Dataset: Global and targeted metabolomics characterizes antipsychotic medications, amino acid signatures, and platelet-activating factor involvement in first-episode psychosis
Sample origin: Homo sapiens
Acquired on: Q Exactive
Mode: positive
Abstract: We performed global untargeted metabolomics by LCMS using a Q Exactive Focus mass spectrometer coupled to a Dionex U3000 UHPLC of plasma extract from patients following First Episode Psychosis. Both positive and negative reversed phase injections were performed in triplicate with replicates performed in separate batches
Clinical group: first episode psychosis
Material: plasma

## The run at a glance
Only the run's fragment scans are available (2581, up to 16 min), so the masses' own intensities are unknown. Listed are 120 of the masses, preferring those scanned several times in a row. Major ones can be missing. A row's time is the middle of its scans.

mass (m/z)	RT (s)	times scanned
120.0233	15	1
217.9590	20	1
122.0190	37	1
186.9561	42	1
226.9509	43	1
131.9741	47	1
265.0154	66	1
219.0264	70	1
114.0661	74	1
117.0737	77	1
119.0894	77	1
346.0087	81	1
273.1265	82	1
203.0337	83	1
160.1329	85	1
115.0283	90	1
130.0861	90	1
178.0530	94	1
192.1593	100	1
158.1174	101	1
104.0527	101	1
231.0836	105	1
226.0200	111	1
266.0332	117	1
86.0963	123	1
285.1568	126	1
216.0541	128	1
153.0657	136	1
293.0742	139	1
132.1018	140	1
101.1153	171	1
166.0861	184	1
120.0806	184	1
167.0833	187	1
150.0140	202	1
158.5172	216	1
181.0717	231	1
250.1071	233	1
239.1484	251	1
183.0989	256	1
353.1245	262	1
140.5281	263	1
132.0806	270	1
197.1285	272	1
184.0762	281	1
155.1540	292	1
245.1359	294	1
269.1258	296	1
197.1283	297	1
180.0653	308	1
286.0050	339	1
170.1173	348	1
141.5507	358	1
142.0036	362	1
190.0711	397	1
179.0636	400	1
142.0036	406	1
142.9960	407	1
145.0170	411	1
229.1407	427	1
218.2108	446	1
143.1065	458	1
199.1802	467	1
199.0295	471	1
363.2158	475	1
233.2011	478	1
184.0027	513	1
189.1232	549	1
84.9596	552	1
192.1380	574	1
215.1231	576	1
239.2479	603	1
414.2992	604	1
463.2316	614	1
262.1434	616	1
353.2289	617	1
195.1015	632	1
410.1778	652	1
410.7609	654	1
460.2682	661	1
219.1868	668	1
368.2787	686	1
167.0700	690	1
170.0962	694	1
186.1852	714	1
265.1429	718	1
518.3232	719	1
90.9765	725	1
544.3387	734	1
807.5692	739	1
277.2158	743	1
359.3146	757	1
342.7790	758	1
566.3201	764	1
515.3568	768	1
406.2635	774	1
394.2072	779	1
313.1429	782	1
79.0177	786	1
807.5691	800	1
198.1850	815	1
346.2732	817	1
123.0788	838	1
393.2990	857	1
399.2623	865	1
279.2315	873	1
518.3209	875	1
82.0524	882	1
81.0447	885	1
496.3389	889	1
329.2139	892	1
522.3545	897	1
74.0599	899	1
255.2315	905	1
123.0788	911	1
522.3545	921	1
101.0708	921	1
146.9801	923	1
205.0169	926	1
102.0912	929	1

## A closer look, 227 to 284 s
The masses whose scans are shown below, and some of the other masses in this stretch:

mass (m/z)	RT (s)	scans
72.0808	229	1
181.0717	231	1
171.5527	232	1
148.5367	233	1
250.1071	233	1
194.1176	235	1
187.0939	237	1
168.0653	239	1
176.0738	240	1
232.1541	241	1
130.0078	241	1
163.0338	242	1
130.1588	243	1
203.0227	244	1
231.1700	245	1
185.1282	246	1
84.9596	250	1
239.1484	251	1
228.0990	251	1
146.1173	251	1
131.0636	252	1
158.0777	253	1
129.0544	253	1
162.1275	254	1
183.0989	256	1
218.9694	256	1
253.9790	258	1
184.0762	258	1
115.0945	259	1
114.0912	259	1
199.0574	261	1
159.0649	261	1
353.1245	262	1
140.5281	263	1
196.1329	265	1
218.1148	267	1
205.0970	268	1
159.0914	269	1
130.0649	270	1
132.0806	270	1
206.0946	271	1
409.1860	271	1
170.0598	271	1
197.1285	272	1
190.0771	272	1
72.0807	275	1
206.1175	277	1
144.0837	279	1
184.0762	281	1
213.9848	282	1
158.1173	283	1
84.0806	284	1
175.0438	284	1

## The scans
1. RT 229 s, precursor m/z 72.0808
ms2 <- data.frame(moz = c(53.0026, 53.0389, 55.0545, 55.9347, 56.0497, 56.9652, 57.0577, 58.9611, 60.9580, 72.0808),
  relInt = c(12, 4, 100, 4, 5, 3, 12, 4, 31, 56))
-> C4H10N+; most likely C4H9N as [M+H]+. No structure assigned.
Structure candidates for C4H9N [M+H]+, most likely first: 0.12 Pyrrolidine, C1CCNC1; 0.04 2,3-dimethylaziridine, CC1NC1C; 0.04 2,2-dimethylaziridine, CC1(C)CN1; 0.03 butan-2-imine, CCC(C)=N; 0.77 something else
Peaks: m/z 55.0545 C4H7+ (loss of NH3); m/z 56.0497 C3H6N+ (loss of CH4); m/z 72.0808 precursor

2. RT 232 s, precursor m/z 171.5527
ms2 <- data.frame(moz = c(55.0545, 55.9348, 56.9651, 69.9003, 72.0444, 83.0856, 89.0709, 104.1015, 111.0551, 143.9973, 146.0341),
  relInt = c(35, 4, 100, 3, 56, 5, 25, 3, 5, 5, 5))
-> Likely inorganic or metal-containing ion. A better scan would help confirm this.

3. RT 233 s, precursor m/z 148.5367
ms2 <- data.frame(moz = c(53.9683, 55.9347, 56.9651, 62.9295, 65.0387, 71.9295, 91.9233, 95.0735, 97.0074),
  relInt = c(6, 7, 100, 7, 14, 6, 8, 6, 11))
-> Likely inorganic or metal-containing ion.

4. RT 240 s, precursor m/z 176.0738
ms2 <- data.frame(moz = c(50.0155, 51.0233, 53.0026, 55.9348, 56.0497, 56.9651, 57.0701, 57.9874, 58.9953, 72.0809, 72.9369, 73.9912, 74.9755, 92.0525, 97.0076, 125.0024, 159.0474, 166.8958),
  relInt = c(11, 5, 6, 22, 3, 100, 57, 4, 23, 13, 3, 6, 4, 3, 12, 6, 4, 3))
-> Ion formula probably C7H14NO2S+. Some main peaks are unassigned, so the spectrum may be mixed.

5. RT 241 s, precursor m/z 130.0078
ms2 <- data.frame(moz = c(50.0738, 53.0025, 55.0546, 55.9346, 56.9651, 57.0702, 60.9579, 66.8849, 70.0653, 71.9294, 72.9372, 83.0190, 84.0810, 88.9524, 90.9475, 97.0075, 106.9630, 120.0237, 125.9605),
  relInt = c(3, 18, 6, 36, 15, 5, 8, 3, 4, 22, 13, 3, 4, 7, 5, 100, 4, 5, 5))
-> Likely inorganic or metal-containing ion.

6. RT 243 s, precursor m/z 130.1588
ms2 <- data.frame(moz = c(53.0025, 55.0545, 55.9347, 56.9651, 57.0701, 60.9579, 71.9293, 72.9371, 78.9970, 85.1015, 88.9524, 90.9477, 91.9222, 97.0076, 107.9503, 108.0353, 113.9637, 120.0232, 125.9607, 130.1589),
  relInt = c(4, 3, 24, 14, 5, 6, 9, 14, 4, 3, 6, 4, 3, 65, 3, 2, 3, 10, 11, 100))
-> Ion formula probably C8H20N+. A better scan would help confirm this. Some main peaks are unassigned, so the spectrum may be mixed.

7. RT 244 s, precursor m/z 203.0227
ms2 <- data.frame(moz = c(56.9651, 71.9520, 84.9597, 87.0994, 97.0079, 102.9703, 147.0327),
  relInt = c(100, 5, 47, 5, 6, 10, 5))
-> Likely inorganic or metal-containing ion.

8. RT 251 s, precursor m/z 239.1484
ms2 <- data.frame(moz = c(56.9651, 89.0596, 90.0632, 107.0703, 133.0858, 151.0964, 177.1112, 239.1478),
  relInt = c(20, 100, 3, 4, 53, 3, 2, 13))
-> Likely pentaethylene glycol, OCCOCCOCCOCCOCCO (C10H22O6, [M+H]+). Likely class: Organooxygen compounds.
Structure candidates for C10H22O6 [M+H]+, most likely first: 0.83 pentaethylene glycol, OCCOCCOCCOCCOCCO; 0.17 something else
Peaks: m/z 89.0596 C4H9O2+ (piece *CCOCCO); m/z 133.0858 C6H13O3+ (piece *CCOCCOCCO); m/z 239.1478 precursor

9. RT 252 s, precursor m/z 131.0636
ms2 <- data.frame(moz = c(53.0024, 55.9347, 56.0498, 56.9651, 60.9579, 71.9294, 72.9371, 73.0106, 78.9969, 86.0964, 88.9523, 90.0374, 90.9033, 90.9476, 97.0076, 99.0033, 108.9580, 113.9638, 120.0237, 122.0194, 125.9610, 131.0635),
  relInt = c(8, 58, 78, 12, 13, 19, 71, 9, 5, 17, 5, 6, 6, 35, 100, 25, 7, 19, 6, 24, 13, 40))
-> Ion formula probably C5H11N2S+. The call may need more than this one scan. Some main peaks are unassigned, so the spectrum may be mixed.

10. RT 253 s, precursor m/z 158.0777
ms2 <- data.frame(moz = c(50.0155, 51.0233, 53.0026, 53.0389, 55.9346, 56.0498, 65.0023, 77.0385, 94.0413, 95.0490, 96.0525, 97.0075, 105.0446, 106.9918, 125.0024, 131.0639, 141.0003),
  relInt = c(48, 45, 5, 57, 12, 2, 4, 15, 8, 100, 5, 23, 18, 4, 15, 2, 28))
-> Unknown.

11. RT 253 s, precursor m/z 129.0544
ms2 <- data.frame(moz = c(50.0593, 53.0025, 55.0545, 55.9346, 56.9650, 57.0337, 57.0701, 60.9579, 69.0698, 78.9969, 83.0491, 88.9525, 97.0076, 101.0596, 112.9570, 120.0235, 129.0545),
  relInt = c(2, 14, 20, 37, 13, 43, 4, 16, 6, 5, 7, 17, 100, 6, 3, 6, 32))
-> Ion formula probably C6H9O3+. The call may need more than this one scan. Some main peaks are unassigned, so the spectrum may be mixed.

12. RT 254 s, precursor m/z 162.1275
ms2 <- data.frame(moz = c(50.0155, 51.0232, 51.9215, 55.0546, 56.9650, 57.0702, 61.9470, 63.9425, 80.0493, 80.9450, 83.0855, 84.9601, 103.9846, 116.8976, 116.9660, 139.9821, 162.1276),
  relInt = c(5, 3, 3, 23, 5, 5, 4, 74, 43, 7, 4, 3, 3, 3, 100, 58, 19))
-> Ion formula probably C11H16N+. May be an in-source fragment. Some main peaks are unassigned, so the spectrum may be mixed.

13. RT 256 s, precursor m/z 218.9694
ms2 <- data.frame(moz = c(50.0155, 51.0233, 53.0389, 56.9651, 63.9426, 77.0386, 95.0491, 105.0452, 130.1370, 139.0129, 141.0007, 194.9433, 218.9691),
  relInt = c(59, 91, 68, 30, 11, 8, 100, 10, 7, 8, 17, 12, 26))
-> Candidate ion formulas, none certain: C7H8O2PS2+ 0.13. Small ions: 139.0129 C5H3N2O3+, 51.0233 C4H3+.

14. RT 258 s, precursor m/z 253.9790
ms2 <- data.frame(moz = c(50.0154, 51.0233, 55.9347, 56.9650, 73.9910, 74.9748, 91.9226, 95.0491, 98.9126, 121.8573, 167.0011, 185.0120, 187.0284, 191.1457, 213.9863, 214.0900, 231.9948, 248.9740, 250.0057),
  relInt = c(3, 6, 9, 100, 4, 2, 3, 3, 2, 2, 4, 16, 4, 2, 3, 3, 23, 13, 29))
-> Reads as calcium adduct ion (CaC8H8NO4S+).

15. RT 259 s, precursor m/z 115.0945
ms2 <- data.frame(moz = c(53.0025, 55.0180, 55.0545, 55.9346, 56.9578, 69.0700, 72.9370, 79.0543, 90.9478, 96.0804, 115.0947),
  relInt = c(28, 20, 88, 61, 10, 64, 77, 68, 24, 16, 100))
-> [M+H]+ of C6H11NO; best candidate, uncertain: Caprolactam, OC1=NCCCCC1. The selected precursor is its M+1 isotope peak.

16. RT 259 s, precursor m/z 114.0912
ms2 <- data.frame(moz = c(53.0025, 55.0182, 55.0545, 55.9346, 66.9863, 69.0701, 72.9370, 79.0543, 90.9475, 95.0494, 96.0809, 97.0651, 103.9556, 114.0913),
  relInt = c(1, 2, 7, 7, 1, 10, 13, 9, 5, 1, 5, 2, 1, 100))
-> The ion is C6H12NO+.
Peaks: m/z 53.0025 C3HO+; m/z 55.0182 C3H3O+ (loss of C3H9N); m/z 55.0545 C4H7+ (loss of C2H5NO); m/z 69.0701 C5H9+ (loss of CH3NO); m/z 79.0543 C6H7+ (loss of H2O + NH3); m/z 96.0809 C6H10N+ (loss of H2O); m/z 97.0651 C6H9O+ (loss of NH3); m/z 114.0913 precursor

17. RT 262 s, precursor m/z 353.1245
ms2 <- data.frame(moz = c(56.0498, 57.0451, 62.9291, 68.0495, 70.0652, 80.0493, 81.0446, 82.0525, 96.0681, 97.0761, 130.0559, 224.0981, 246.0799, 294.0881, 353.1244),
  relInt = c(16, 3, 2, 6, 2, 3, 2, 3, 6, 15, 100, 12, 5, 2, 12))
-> Small ions: 97.0761 C5H9N2+, 68.0495 C4H6N+, 56.0498 C3H6N+.

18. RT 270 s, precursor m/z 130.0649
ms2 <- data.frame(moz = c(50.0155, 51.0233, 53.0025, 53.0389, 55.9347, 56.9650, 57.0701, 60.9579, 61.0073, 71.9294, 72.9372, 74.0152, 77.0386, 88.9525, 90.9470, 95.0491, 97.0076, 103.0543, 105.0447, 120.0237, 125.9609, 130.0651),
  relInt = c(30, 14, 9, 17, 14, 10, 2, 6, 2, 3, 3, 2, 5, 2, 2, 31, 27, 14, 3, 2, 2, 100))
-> The ion is C9H8N+.

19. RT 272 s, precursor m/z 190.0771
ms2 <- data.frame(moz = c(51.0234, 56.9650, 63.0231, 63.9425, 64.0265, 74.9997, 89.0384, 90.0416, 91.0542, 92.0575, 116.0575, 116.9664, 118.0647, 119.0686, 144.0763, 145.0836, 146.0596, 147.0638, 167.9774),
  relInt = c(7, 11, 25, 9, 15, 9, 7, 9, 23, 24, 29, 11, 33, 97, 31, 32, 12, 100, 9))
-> No annotation.

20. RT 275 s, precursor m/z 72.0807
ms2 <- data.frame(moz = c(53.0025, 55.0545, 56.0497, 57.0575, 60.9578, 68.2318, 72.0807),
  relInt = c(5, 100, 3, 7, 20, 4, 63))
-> The ion is C4H10N+.
Peaks: m/z 55.0545 C4H7+ (loss of NH3); m/z 72.0807 precursor

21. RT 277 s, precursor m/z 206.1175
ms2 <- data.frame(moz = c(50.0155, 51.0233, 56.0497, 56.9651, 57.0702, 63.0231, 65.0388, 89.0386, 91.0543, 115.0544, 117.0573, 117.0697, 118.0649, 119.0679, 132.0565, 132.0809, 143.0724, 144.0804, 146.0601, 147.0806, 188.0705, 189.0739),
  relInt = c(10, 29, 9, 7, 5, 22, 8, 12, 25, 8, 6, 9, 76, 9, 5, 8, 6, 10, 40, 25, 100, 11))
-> Ion formula probably C12H16NO2+. A better scan would help confirm this.
Peaks: m/z 51.0233 C4H3+; m/z 56.0497 C3H6N+; m/z 57.0702 C4H9+; m/z 63.0231 C5H3+; m/z 65.0388 C5H5+; m/z 89.0386 C7H5+; m/z 91.0543 C7H7+; m/z 115.0544 C9H7+ (loss of C3H9NO2); m/z 117.0697 C9H9+ (loss of C3H7NO2); m/z 118.0649 C8H8N+ (loss of C4H8O2); m/z 132.0809 C9H10N+ (loss of C3H6O2); m/z 144.0804 C10H10N+ (loss of C2H6O2); m/z 146.0601 C9H8NO+ (loss of C3H8O); m/z 147.0806 C10H11O+ (loss of C2H5NO)

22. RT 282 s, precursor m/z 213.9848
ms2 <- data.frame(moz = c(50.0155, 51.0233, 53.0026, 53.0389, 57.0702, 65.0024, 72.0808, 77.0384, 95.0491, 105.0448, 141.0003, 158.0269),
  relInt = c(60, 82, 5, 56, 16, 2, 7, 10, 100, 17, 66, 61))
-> No annotation.

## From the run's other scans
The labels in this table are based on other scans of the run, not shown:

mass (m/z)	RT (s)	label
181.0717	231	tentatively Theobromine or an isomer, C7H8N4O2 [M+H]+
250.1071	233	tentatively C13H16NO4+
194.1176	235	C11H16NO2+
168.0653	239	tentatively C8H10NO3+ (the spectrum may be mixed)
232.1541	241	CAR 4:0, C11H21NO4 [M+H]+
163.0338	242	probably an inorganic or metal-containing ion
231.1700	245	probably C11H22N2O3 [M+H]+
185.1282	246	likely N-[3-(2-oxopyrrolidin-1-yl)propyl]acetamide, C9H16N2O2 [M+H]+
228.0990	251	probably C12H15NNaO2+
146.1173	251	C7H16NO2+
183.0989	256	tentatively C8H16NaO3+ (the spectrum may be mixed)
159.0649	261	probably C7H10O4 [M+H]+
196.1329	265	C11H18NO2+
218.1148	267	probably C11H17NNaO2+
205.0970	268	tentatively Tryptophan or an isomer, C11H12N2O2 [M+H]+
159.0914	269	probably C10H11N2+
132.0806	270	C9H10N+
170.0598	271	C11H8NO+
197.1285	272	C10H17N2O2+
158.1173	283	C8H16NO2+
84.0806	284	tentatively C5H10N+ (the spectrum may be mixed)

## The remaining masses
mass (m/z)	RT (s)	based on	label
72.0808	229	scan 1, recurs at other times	probably C4H9N [M+H]+ (perhaps background, or a peak's tail)
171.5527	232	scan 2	probably an inorganic or metal-containing ion
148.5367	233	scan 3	probably an inorganic or metal-containing ion
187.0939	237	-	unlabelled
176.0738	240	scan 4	tentatively C7H14NO2S+ (the spectrum may be mixed)
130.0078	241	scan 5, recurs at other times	probably an inorganic or metal-containing ion (perhaps background, or a peak's tail)
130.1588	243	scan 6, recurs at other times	tentatively C8H20N+ (the spectrum may be mixed) (perhaps background, or a peak's tail)
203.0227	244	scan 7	probably an inorganic or metal-containing ion
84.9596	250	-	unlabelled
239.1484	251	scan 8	likely pentaethylene glycol, C10H22O6 [M+H]+, usually a lab contaminant
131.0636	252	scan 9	tentatively C5H11N2S+ (the spectrum may be mixed)
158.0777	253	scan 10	unlabelled
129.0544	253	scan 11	tentatively C6H9O3+ (the spectrum may be mixed)
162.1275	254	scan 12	tentatively C11H16N+ (the spectrum may be mixed)
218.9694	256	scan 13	unlabelled
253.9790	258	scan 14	probably a calcium adduct ion
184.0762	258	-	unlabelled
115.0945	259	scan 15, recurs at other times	perhaps an isotope peak of C6H12NO+ (perhaps background, or a peak's tail)
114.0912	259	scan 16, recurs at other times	C6H12NO+ (perhaps background, or a peak's tail)
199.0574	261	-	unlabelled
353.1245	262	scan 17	unlabelled
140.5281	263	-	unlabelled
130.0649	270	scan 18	probably C9H8N+
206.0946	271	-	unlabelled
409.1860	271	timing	probably [2M+H]+ of the molecule that gives 205.0970 (tentatively Tryptophan or an isomer)
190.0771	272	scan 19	unlabelled
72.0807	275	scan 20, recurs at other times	C4H10N+ (perhaps background, or a peak's tail)
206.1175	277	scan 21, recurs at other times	tentatively C12H16NO2+ (perhaps background, or a peak's tail)
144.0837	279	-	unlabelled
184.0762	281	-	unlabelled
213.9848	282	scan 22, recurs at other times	unlabelled (perhaps background, or a peak's tail)
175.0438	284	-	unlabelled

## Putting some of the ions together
- At 268 s, 2 masses probably come from one molecule, tentatively Tryptophan or an isomer (C11H12N2O2): 205.0970 [M+H]+ and 409.1860 [2M+H]+.